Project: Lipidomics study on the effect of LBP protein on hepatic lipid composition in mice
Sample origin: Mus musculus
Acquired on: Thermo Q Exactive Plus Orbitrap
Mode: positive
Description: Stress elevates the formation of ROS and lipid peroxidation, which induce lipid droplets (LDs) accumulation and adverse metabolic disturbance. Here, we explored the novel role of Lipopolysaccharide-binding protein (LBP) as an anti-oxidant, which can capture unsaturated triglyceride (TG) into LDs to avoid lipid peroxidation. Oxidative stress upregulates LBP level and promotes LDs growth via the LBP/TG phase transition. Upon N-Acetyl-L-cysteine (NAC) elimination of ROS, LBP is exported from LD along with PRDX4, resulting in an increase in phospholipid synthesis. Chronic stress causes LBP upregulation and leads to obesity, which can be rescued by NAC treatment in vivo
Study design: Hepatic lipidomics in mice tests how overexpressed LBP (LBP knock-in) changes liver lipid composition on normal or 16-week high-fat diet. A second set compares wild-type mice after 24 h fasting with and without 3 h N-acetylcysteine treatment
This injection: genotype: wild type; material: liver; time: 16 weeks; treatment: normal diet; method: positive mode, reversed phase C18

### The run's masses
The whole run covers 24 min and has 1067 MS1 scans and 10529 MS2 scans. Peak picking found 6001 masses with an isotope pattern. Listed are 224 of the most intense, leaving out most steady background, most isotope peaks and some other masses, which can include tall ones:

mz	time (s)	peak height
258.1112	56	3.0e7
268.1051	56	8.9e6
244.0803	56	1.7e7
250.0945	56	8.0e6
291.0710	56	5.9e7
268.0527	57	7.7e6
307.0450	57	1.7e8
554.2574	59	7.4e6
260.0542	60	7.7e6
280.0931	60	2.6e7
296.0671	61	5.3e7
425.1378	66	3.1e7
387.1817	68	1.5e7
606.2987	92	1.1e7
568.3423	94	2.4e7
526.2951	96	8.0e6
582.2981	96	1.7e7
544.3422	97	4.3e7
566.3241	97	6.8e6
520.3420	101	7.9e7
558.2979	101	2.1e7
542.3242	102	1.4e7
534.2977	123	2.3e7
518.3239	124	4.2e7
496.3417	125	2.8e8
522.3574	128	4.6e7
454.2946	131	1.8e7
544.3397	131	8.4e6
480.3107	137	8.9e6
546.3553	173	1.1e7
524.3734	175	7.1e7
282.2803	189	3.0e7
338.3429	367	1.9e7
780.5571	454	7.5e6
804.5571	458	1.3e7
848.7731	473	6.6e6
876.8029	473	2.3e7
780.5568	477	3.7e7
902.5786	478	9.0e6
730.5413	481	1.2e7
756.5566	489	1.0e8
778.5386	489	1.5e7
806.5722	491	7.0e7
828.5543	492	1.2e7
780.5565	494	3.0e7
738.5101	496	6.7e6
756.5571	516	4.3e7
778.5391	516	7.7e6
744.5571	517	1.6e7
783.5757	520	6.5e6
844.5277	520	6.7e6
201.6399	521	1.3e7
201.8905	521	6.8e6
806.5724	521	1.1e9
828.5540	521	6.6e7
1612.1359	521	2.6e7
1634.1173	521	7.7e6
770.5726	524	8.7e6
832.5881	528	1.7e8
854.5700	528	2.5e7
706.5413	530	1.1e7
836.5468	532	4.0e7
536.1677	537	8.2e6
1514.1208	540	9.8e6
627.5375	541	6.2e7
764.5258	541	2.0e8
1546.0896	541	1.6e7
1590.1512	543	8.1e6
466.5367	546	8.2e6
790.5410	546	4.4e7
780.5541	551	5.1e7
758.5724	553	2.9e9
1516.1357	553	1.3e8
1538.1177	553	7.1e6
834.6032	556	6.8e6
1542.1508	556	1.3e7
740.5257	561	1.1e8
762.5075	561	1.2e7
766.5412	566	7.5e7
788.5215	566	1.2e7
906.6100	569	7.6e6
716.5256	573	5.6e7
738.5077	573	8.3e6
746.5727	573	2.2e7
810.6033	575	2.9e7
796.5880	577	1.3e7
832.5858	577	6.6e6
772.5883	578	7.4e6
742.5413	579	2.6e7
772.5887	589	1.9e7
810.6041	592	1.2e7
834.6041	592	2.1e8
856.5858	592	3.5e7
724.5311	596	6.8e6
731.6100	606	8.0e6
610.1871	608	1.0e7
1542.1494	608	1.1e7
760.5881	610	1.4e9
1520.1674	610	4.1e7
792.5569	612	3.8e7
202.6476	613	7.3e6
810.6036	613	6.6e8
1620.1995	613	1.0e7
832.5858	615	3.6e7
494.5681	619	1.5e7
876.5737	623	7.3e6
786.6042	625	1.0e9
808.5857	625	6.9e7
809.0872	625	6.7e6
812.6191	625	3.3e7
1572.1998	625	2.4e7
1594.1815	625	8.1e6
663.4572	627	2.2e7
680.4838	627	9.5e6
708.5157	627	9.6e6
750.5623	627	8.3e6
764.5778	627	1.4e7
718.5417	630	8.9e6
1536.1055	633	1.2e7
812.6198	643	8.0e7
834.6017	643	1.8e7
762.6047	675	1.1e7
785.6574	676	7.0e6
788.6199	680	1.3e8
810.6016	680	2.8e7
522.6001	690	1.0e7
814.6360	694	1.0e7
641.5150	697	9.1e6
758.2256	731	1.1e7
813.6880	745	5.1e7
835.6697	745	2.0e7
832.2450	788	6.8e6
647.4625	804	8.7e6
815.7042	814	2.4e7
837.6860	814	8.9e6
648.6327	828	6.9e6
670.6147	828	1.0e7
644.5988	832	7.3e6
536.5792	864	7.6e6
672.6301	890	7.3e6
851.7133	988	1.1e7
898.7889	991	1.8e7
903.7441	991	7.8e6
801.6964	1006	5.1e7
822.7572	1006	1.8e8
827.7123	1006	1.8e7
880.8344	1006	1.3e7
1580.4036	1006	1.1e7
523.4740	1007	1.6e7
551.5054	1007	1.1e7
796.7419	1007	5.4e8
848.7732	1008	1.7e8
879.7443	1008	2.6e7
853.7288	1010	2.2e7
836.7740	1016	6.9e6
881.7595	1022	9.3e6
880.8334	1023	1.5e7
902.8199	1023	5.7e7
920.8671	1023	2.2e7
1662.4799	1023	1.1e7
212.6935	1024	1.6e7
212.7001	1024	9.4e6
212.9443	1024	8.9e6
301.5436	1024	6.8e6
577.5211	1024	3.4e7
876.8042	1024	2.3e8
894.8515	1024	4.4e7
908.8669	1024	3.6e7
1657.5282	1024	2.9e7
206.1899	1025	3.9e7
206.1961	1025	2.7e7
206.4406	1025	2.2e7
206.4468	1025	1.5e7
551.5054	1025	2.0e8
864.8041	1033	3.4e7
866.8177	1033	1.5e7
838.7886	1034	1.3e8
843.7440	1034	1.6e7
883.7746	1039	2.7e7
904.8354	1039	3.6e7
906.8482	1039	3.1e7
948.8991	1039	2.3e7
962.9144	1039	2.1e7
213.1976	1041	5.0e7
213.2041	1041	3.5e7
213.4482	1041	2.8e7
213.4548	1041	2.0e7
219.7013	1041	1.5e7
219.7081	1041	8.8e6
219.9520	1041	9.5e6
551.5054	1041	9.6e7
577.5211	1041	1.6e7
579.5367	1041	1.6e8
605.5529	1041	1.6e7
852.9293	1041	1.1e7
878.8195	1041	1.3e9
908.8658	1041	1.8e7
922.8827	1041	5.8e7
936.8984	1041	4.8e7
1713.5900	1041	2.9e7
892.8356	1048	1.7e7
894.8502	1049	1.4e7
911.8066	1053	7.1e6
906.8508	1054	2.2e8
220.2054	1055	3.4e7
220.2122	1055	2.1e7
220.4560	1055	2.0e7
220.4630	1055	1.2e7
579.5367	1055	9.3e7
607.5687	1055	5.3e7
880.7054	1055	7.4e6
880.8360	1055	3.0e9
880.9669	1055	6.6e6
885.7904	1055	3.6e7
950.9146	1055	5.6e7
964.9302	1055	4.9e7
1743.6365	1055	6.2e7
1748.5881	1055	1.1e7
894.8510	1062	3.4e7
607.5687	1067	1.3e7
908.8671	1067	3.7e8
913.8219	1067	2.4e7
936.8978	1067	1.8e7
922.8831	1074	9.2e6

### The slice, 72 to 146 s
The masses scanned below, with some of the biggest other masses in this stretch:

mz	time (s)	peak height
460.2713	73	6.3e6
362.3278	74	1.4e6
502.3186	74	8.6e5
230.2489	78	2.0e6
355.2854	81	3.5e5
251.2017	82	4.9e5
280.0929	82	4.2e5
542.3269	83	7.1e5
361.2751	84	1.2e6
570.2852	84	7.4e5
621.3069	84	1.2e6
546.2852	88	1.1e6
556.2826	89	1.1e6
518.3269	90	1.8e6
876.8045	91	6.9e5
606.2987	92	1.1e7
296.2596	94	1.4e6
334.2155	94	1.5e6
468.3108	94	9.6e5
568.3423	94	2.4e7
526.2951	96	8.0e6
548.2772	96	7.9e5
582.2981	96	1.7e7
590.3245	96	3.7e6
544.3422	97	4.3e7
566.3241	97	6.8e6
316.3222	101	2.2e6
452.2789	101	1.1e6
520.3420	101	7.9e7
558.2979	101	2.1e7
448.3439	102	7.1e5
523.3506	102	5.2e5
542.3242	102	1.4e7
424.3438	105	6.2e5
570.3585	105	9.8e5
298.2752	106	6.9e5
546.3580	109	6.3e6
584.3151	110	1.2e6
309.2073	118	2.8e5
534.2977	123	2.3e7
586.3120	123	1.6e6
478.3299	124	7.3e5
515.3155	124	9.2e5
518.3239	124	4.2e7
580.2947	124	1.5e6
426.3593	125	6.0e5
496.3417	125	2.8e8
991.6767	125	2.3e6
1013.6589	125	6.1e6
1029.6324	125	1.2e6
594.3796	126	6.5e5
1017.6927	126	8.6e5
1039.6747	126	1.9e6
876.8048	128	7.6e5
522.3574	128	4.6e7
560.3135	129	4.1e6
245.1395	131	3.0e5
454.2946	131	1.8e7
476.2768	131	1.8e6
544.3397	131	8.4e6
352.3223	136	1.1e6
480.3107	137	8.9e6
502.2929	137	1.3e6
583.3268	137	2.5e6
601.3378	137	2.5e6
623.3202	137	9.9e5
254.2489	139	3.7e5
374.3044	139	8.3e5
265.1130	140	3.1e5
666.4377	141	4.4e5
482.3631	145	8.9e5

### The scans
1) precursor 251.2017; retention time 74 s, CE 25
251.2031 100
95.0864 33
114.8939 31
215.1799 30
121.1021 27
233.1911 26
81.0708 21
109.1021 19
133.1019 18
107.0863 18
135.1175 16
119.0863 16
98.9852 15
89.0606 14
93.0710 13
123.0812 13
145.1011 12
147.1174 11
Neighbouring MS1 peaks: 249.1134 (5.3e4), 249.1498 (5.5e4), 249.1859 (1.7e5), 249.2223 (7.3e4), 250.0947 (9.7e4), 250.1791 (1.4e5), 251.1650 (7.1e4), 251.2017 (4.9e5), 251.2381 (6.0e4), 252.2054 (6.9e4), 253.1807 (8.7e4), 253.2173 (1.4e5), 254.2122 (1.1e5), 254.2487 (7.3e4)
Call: Ion formula C16H27O2+; adduct and structure open. (p = 1.00).
Fragment ions:
  81.0708 = C6H9+
  93.0710 = C7H9+
  95.0864 = C7H11+
  107.0863 = C8H11+
  109.1021 = C8H13+
  119.0863 = C9H11+
  121.1021 = C9H13+
  123.0812 = C8H11O+
  133.1019 = C10H13+
  135.1175 = C10H15+
  147.1174 = C11H15+
  233.1911 = C16H25O+
  251.2031 = C16H27O2+ (precursor)

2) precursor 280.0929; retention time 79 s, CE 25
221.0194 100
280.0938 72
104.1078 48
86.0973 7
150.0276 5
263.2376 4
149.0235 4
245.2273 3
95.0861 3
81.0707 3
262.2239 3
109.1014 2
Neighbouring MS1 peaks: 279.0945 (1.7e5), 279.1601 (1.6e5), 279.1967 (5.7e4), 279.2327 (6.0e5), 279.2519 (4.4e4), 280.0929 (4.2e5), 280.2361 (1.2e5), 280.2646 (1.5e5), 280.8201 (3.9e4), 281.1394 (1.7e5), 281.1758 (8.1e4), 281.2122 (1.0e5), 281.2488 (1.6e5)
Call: [M+Na]+ of C8H20NO6P: Glycero-3-phosphocholine, C[N+](C)(C)CCOP(=O)([O-])OCC(O)CO. (p = 0.95). Likely class: Glycerophospholipids.
Fragment ions:
  86.0973 = C5H12N+
  104.1078 = C5H14NO+ choline
  221.0194 = C5H11NaO6P+
  280.0938 = C8H20NNaO6P+ (precursor)
Ranked candidates for C8H20NO6P [M+Na]+:
  Glycero-3-phosphocholine, C[N+](C)(C)CCOP(=O)([O-])OCC(O)CO, p=95%
  not listed, p=5%

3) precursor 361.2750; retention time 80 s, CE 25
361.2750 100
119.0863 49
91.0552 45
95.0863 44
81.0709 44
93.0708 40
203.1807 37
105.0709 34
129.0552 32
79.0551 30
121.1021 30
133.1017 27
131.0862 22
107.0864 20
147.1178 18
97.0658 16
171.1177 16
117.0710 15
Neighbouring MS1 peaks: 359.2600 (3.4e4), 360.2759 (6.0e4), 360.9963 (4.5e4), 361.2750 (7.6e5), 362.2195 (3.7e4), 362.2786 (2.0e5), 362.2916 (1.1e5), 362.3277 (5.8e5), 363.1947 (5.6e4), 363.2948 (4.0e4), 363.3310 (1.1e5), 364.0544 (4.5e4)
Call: Ion formula C23H37O3+; adduct and structure open. (p = 1.00).
Fragment ions:
  79.0551 = C6H7+
  81.0709 = C6H9+
  91.0552 = C7H7+
  93.0708 = C7H9+
  95.0863 = C7H11+
  97.0658 = C6H9O+
  105.0709 = C8H9+
  107.0864 = C8H11+
  117.0710 = C9H9+
  119.0863 = C9H11+
  121.1021 = C9H13+
  129.0552 = C6H9O3+
  131.0862 = C10H11+
  133.1017 = C10H13+
  147.1178 = C11H15+
  171.1177 = C13H15+
  203.1807 = C15H23+
  361.2750 = C23H37O3+ (precursor)

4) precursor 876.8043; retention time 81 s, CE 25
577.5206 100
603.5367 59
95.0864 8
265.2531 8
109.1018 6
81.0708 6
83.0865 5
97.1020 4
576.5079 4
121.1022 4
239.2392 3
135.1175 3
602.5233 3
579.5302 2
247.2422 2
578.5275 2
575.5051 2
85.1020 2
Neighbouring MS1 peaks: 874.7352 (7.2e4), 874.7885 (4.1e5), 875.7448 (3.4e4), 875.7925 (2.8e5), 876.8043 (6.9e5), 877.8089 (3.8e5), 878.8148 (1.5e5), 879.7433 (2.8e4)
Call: Lipid: TG 52:2 (C55H102O6, [M+NH4]+). Only the total of carbons and double bonds is known.
Fragment ions:
  81.0708 = C6H9+
  83.0865 = C6H11+
  95.0864 = C7H11+
  97.1020 = C7H13+
  109.1018 = C8H13+

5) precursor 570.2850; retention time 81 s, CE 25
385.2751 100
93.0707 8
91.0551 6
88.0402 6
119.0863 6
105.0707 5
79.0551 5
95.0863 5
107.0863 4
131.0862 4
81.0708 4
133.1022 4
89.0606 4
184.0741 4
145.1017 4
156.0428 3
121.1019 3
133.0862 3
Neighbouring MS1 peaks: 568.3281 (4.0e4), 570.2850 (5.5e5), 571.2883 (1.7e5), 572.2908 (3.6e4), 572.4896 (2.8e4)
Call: Tentative: LPS 22:6 (C28H44NO9P, [M+H]+). (lysophosphatidylserine).
Fragment ions:
  91.0551 = C7H7+
  93.0707 = C7H9+
  95.0863 = C7H11+
  105.0707 = C8H9+
  107.0863 = C8H11+
  119.0863 = C9H11+
  121.1019 = C9H13+
  131.0862 = C10H11+
  133.1022 = C10H13+
  145.1017 = C11H13+

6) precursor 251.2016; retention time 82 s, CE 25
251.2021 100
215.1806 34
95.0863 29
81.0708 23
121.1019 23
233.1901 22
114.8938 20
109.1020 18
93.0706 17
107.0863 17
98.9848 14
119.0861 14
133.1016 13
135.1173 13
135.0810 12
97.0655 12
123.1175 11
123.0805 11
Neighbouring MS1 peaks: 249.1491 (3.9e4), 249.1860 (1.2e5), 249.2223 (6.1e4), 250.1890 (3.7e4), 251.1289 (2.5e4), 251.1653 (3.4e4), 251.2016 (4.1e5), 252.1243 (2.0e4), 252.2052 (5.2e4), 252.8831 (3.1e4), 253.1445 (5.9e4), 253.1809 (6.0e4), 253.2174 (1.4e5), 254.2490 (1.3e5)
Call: Ion formula C16H27O2+; adduct and structure open. (p = 1.00).
Fragment ions:
  81.0708 = C6H9+
  93.0706 = C7H9+
  95.0863 = C7H11+
  97.0655 = C6H9O+
  107.0863 = C8H11+
  109.1020 = C8H13+
  119.0861 = C9H11+
  121.1019 = C9H13+
  123.0805 = C8H11O+
  123.1175 = C9H15+
  133.1016 = C10H13+
  135.0810 = C9H11O+
  135.1173 = C10H15+
  215.1806 = C16H23+
  251.2021 = C16H27O2+ (precursor)

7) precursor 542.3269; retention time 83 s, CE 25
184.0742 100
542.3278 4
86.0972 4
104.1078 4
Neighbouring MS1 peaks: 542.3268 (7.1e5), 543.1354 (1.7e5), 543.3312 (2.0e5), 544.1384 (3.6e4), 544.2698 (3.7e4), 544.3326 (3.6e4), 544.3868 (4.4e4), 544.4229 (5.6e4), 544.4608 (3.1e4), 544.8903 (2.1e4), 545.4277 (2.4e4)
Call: lysophosphatidylcholine; LPC 20:5; C28H48NO7P; [M+H]+.
Fragment ions:
  86.0972 = C5H12N+
  184.0742 = C5H15NO4P+
  542.3278 = C28H49NO7P+ (precursor)

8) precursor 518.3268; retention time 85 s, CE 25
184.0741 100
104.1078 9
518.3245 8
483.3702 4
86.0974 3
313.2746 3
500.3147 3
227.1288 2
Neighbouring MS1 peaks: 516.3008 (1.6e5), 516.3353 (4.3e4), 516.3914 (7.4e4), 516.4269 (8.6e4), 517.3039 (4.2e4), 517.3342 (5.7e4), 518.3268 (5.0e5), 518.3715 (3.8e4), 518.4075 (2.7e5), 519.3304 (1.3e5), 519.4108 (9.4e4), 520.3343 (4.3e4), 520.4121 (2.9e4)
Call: Fragments are those of a lysophosphatidylcholine. Mass fits LPC 18:3, C26H48NO7P, as [M+H]+.
Fragment ions:
  104.1078 = C5H14NO+
  184.0741 = C5H15NO4P+
  518.3245 = C26H49NO7P+ (precursor)

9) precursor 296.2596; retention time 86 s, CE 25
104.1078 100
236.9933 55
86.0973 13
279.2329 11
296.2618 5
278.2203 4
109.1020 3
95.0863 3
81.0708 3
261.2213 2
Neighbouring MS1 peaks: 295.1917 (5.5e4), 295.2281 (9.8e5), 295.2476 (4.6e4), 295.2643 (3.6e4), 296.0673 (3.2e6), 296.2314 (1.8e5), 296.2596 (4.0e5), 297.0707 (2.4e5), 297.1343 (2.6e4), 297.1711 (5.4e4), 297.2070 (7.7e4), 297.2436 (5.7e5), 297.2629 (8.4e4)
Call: Ion formula C18H34NO2+; adduct and structure open. (p = 0.97)

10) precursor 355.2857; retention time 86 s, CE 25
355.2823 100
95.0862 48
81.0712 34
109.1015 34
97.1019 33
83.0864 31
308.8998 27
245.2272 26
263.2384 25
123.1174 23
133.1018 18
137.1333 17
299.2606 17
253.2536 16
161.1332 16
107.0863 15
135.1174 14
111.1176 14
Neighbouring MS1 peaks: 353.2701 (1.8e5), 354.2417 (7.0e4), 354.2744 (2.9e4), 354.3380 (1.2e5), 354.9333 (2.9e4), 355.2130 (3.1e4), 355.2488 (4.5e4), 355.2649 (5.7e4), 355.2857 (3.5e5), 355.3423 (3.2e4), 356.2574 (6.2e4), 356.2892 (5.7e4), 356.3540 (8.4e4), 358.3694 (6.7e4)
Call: Tentative: MG 18:2 (C21H38O4, [M+H]+). The chain is known only by its carbons and double bonds. (monoacylglycerol).
Fragment ions:
  81.0712 = C6H9+
  83.0864 = C6H11+
  95.0862 = C7H11+
  97.1019 = C7H13+
  107.0863 = C8H11+
  109.1015 = C8H13+
  111.1176 = C8H15+
  123.1174 = C9H15+
  133.1018 = C10H13+
  135.1174 = C10H15+
  137.1333 = C10H17+
  161.1332 = C12H17+
  263.2384 = C18H31O+

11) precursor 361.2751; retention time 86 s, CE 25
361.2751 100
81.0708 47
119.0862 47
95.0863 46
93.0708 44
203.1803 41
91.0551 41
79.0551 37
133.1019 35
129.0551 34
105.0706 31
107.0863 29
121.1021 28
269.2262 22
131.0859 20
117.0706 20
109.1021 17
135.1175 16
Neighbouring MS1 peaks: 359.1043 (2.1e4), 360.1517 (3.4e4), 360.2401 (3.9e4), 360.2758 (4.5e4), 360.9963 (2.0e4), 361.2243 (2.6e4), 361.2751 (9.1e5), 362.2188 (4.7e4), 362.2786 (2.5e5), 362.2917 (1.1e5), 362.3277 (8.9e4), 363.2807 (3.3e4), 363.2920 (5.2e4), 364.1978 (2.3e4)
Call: Ion formula C23H37O3+; adduct and structure open. (p = 1.00).
Fragment ions:
  79.0551 = C6H7+
  81.0708 = C6H9+
  91.0551 = C7H7+
  93.0708 = C7H9+
  95.0863 = C7H11+
  105.0706 = C8H9+
  107.0863 = C8H11+
  109.1021 = C8H13+
  117.0706 = C9H9+
  119.0862 = C9H11+
  121.1021 = C9H13+
  129.0551 = C6H9O3+
  131.0859 = C10H11+
  133.1019 = C10H13+
  135.1175 = C10H15+
  203.1803 = C15H23+
  361.2751 = C23H37O3+ (precursor)

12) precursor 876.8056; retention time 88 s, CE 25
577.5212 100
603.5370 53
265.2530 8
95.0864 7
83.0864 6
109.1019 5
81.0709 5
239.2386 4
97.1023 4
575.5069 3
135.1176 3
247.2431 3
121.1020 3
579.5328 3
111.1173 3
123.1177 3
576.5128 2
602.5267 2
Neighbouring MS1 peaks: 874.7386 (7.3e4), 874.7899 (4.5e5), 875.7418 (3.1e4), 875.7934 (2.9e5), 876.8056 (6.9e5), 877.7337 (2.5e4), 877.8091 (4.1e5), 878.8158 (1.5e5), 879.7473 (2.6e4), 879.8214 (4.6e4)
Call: triacylglycerol; TG 52:2; C55H102O6; [M+NH4]+. Only the total of carbons and double bonds is known.
Fragment ions:
  81.0709 = C6H9+
  83.0864 = C6H11+
  95.0864 = C7H11+
  109.1019 = C8H13+

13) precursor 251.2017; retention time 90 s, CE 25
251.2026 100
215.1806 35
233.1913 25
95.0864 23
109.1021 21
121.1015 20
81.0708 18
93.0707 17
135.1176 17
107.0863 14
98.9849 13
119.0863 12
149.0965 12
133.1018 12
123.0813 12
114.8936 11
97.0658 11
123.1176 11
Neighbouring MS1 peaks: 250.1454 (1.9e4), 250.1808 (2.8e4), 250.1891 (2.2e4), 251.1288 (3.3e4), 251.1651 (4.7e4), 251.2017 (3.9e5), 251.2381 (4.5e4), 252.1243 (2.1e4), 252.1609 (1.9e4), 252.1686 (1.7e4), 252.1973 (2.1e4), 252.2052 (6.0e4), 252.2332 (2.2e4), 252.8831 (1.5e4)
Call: Ion formula C16H27O2+; adduct and structure open. (p = 1.00).
Fragment ions:
  81.0708 = C6H9+
  93.0707 = C7H9+
  95.0864 = C7H11+
  97.0658 = C6H9O+
  107.0863 = C8H11+
  109.1021 = C8H13+
  119.0863 = C9H11+
  121.1015 = C9H13+
  123.0813 = C8H11O+
  123.1176 = C9H15+
  133.1018 = C10H13+
  135.1176 = C10H15+
  149.0965 = C10H13O+
  215.1806 = C16H23+
  233.1913 = C16H25O+
  251.2026 = C16H27O2+ (precursor)

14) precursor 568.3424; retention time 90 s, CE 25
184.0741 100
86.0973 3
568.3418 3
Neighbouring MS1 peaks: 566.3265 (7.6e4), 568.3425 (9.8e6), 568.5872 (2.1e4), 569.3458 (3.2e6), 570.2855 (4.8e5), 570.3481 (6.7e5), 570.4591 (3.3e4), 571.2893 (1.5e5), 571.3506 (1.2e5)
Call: Lipid LPC 22:6 (C30H50NO7P, [M+H]+), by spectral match. Class: lysophosphatidylcholine.
Fragment ions:
  86.0973 = C5H12N+
  184.0741 = C5H15NO4P+
  568.3418 = C30H51NO7P+ (precursor)

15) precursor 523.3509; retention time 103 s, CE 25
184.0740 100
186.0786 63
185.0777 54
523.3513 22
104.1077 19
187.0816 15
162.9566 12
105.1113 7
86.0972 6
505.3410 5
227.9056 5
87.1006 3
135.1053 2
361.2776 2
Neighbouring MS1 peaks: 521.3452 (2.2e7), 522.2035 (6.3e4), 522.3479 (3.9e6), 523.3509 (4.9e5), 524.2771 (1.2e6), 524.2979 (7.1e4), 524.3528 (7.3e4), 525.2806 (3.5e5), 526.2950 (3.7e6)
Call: By mass alone: 104.1077 C5H14NO+, 86.0972 C5H12N+. Often a marker: 104.1077 (choline); isomers are possible.

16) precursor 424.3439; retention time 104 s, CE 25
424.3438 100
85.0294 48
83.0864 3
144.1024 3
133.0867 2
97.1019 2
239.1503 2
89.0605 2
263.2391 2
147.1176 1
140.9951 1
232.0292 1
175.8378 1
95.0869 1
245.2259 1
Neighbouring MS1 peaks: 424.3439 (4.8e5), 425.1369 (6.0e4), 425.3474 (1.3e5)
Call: Ion formula C25H46NO4+; adduct and structure open. (p = 1.00). Likely class: Fatty Acyls.
Fragment ions:
  83.0864 = C6H11+
  85.0294 = C4H5O2+
  97.1019 = C7H13+
  144.1024 = C7H14NO2+
  424.3438 = C25H46NO4+ (precursor)

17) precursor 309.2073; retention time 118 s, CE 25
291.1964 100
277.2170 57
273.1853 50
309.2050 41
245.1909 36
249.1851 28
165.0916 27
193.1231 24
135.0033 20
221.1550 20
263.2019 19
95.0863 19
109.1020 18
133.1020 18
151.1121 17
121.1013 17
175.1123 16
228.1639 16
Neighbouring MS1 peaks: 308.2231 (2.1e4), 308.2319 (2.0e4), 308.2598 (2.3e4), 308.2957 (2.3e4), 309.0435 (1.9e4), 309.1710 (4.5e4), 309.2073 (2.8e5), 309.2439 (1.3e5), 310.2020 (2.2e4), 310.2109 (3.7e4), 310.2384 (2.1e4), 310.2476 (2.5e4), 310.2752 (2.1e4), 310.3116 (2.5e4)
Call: Tentative composition C18H29O4+. The call may need more than this one scan.

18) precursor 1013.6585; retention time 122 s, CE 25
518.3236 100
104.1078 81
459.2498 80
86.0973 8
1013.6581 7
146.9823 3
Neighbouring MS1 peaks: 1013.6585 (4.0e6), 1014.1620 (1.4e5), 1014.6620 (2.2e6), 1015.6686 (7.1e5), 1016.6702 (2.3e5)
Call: Ion formula C48H100N2NaO14P2+; adduct and structure open. (p = 0.99). Likely class: Glycerophospholipids.
Fragment ions:
  86.0973 = C5H12N+
  104.1078 = C5H14NO+
  1013.6581 = C48H100N2NaO14P2+ (precursor)

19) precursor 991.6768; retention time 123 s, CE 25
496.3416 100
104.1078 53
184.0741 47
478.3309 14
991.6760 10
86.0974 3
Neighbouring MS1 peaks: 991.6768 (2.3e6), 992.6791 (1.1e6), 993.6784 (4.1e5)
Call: Appears at about the same time as scan 18, and the two masses fit one molecule, C48H100N2O14P2, as [M+Na]+ there and [M+H]+ here. That would make the ion C48H101N2O14P2+.
Fragment ions:
  104.1078 = C5H14NO+
  184.0741 = C5H15NO4P+
  991.6760 = C48H101N2O14P2+ (precursor)

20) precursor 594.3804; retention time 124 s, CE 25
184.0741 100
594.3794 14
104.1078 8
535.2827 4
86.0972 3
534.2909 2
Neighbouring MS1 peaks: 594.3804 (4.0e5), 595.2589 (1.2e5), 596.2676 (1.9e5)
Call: PC 21:1;O, C29H56NO9P, [M+H]+ (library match). Compound class: phosphatidylcholine.
Fragment ions:
  104.1078 = C5H14NO+
  184.0741 = C5H15NO4P+
  594.3794 = C29H57NO9P+ (precursor)

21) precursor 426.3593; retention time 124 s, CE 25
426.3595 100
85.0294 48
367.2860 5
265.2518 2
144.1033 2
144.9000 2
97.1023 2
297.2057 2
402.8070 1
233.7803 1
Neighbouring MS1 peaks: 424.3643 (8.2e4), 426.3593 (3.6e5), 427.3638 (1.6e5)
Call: [M+H]+ of CAR 18:1, C25H47NO4 (rule-based lipid annotation). Double-bond position and branching are not determined.
Fragment ions:
  85.0294 = C4H5O2+
  144.1033 = C7H14NO2+
  367.2860 = C22H39O4+
  426.3595 = C25H48NO4+ (precursor)

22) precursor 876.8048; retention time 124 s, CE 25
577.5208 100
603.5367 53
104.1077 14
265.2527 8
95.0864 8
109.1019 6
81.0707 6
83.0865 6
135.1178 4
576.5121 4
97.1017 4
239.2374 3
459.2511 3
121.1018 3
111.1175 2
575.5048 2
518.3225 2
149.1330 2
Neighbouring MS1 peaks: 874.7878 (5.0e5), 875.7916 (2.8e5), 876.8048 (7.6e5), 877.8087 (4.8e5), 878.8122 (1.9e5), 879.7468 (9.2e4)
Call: Ion formula C55H106NO6+; adduct and structure open. This scan alone may not settle the call.

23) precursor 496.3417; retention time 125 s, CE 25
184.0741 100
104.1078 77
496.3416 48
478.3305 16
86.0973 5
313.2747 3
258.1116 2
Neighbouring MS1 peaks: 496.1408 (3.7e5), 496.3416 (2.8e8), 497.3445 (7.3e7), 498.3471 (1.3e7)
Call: Level 3: LPC 16:0 | C24H50NO7P | [M+H]+.
Fragment ions:
  86.0973 = C5H12N+
  104.1078 = C5H14NO+
  184.0741 = C5H15NO4P+
  496.3416 = C24H51NO7P+ (precursor)

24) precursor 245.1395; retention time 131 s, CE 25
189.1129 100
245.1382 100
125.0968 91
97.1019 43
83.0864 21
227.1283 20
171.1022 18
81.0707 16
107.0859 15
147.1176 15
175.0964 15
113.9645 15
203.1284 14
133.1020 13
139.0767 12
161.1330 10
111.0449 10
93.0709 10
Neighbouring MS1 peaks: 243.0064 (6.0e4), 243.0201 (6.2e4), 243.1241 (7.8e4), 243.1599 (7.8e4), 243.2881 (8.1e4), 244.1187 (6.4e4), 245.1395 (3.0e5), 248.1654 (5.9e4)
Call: Precursor loses C2H2O to 203.1284, C6H10O5 to 83.0864. By mass alone: 139.0767 C8H11O2+, 125.0968 C8H13O+, 111.0449 C6H7O2+, 107.0859 C8H11+, 97.1019 C7H13+, 93.0709 C7H9+, 83.0864 C6H11+, 81.0707 C6H9+.

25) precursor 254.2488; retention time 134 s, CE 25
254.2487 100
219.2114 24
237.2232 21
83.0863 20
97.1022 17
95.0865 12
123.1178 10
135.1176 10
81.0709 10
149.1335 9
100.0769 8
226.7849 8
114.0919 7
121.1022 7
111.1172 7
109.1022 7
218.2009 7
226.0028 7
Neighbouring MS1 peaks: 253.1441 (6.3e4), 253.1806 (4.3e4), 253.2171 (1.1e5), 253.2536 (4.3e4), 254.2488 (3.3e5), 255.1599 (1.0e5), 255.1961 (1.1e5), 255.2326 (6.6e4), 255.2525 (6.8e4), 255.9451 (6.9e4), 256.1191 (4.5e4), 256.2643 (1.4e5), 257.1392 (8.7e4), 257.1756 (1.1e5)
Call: Ion formula C16H32NO+; adduct and structure open. (p = 1.00).
Fragment ions:
  81.0709 = C6H9+
  83.0863 = C6H11+
  95.0865 = C7H11+
  97.1022 = C7H13+
  100.0769 = C5H10NO+
  109.1022 = C8H13+
  111.1172 = C8H15+
  114.0919 = C6H12NO+
  121.1022 = C9H13+
  123.1178 = C9H15+
  135.1176 = C10H15+
  237.2232 = C16H29O+
  254.2487 = C16H32NO+ (precursor)

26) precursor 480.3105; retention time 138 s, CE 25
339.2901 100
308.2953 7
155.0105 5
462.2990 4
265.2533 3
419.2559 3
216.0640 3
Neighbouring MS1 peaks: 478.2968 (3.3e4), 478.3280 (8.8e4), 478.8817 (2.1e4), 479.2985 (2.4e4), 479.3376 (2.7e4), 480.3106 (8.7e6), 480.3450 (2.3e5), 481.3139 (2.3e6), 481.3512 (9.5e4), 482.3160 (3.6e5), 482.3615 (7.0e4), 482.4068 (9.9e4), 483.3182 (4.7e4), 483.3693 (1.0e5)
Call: lysophosphatidylethanolamine; LPE 18:1; C23H46NO7P; [M+H]+.

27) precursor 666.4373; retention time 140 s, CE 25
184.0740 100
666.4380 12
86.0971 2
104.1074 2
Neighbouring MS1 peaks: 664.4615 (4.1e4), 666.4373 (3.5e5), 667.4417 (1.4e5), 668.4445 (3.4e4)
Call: Ion formula C33H65NO10P+; adduct and structure open. (p = 0.95). Likely class: Glycerophospholipids.
Fragment ions:
  184.0740 = C5H15NO4P+
  666.4380 = C33H65NO10P+ (precursor)

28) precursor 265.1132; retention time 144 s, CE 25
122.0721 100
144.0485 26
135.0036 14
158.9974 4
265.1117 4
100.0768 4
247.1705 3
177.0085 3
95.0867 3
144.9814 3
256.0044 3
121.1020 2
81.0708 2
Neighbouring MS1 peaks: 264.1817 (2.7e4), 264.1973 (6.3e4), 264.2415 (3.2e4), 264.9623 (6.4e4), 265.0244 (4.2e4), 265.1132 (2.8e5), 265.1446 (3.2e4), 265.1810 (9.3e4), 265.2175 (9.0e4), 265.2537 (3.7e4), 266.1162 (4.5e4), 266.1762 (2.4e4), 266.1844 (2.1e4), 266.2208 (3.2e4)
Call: Ion formula C12H17N4OS+; adduct and structure open. (p = 1.00). Likely class: Diazines.
Fragment ions:
  122.0721 = C6H8N3+
  144.0485 = C6H10NOS+
  265.1117 = C12H17N4OS+ (precursor)

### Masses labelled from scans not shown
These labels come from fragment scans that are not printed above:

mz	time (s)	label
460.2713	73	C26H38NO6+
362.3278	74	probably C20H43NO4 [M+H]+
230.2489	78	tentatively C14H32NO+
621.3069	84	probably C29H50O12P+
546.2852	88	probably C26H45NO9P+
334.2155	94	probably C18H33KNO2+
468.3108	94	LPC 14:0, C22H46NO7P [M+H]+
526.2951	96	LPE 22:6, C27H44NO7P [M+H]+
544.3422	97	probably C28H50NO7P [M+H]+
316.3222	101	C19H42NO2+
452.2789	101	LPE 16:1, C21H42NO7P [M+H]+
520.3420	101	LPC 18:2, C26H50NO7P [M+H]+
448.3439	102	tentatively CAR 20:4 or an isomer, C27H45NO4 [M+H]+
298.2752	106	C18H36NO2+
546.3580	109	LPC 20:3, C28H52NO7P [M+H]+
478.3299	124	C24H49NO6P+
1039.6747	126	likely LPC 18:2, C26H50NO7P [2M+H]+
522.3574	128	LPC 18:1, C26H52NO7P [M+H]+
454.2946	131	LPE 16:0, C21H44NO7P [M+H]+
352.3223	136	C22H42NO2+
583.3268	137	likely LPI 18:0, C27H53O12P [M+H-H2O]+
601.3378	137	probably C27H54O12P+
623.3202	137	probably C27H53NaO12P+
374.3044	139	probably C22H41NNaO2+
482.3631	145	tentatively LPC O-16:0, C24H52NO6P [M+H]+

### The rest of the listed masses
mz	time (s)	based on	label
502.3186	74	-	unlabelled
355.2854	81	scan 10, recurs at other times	tentatively MG 18:2 or an isomer, C21H38O4 [M+H]+ (perhaps background, or a peak's tail)
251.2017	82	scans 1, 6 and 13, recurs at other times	C16H27O2+ (perhaps background, or a peak's tail)
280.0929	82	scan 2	Glycero-3-phosphocholine, C8H20NO6P [M+Na]+
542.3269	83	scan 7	LPC 20:5, C28H48NO7P [M+H]+
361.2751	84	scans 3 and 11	C23H37O3+
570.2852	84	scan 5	tentatively LPS 22:6 or an isomer, C28H44NO9P [M+H]+
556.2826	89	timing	probably [M+K]+ of the molecule that gives 518.3269 (LPC 18:3)
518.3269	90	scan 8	LPC 18:3, C26H48NO7P [M+H]+
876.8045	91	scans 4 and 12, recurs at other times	TG 52:2, C55H102O6 [M+NH4]+ (perhaps background, or a peak's tail)
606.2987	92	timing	probably [M+K]+ of the molecule that gives 568.3423 (putatively LPC 22:6)
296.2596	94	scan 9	C18H34NO2+
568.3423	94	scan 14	putatively LPC 22:6, C30H50NO7P [M+H]+
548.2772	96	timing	probably [M+Na]+ of the molecule that gives 526.2951 (LPE 22:6)
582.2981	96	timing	probably [M+K]+ of the molecule that gives 544.3422 (C28H50NO7P)
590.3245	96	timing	probably [M+Na]+ of the molecule that gives 568.3423 (putatively LPC 22:6)
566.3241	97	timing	probably [M+Na]+ of the molecule that gives 544.3422 (C28H50NO7P)
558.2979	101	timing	probably [M+K]+ of the molecule that gives 520.3420 (LPC 18:2)
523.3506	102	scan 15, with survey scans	probably an isotope peak of 520.3420
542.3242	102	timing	probably [M+Na]+ of the molecule that gives 520.3420 (LPC 18:2)
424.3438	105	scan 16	C25H46NO4+
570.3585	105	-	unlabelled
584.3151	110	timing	probably [M+K]+ of the molecule that gives 546.3580 (LPC 20:3)
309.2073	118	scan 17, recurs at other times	tentatively C18H29O4+ (perhaps background, or a peak's tail)
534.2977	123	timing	probably [M+K]+ of the molecule that gives 496.3417 (LPC 16:0)
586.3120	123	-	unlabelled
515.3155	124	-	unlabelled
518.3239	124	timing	probably [M+Na]+ of the molecule that gives 496.3417 (LPC 16:0)
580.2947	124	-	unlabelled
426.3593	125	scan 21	CAR 18:1, C25H47NO4 [M+H]+
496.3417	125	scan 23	LPC 16:0, C24H50NO7P [M+H]+
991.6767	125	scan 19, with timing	probably [2M+H]+ of the molecule that gives 496.3417 (LPC 16:0)
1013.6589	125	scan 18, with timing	probably [2M+Na]+ of the molecule that gives 496.3417 (LPC 16:0)
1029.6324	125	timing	probably [2M+K]+ of the molecule that gives 496.3417 (LPC 16:0)
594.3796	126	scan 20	putatively PC 21:1;O, C29H56NO9P [M+H]+
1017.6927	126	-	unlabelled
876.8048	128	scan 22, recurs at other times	probably C55H106NO6+ (perhaps background, or a peak's tail)
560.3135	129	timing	probably [M+K]+ of the molecule that gives 522.3574 (LPC 18:1)
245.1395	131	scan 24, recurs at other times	unlabelled (perhaps background, or a peak's tail)
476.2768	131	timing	probably [M+Na]+ of the molecule that gives 454.2946 (LPE 16:0)
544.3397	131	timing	probably [M+Na]+ of the molecule that gives 522.3574 (LPC 18:1)
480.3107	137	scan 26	LPE 18:1, C23H46NO7P [M+H]+
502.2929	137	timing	probably [M+Na]+ of the molecule that gives 480.3107 (LPE 18:1)
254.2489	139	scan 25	C16H32NO+
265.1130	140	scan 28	C12H17N4OS+
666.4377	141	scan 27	C33H65NO10P+

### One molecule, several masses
- At 90 s, 2 masses probably come from one molecule, LPC 18:3 (C26H48NO7P): 518.3269 [M+H]+ and 556.2826 [M+K]+.
- At 94 s, 3 masses probably come from one molecule, putatively LPC 22:6 (C30H50NO7P): 568.3423 [M+H]+, 590.3245 [M+Na]+ and 606.2987 [M+K]+.
- At 96 s, 2 masses probably come from one molecule, LPE 22:6 (C27H44NO7P): 526.2951 [M+H]+ and 548.2772 [M+Na]+.
- At 97 s, 3 masses probably come from one molecule, C28H50NO7P: 544.3422 [M+H]+, 566.3241 [M+Na]+ and 582.2981 [M+K]+.
- At 101 s, 3 masses probably come from one molecule, LPC 18:2 (C26H50NO7P): 520.3420 [M+H]+, 542.3242 [M+Na]+ and 558.2979 [M+K]+.
- At 109 s, 2 masses probably come from one molecule, LPC 20:3 (C28H52NO7P): 546.3580 [M+H]+ and 584.3151 [M+K]+.
- At 125 s, 6 masses probably come from one molecule, LPC 16:0 (C24H50NO7P): 496.3417 [M+H]+, 518.3239 [M+Na]+, 534.2977 [M+K]+, 991.6767 [2M+H]+, 1013.6589 [2M+Na]+ and 1029.6324 [2M+K]+.
- At 128 s, 3 masses probably come from one molecule, LPC 18:1 (C26H52NO7P): 522.3574 [M+H]+, 544.3397 [M+Na]+ and 560.3135 [M+K]+.
- At 131 s, 2 masses probably come from one molecule, LPE 16:0 (C21H44NO7P): 454.2946 [M+H]+ and 476.2768 [M+Na]+.
- At 137 s, 2 masses probably come from one molecule, LPE 18:1 (C23H46NO7P): 480.3107 [M+H]+ and 502.2929 [M+Na]+.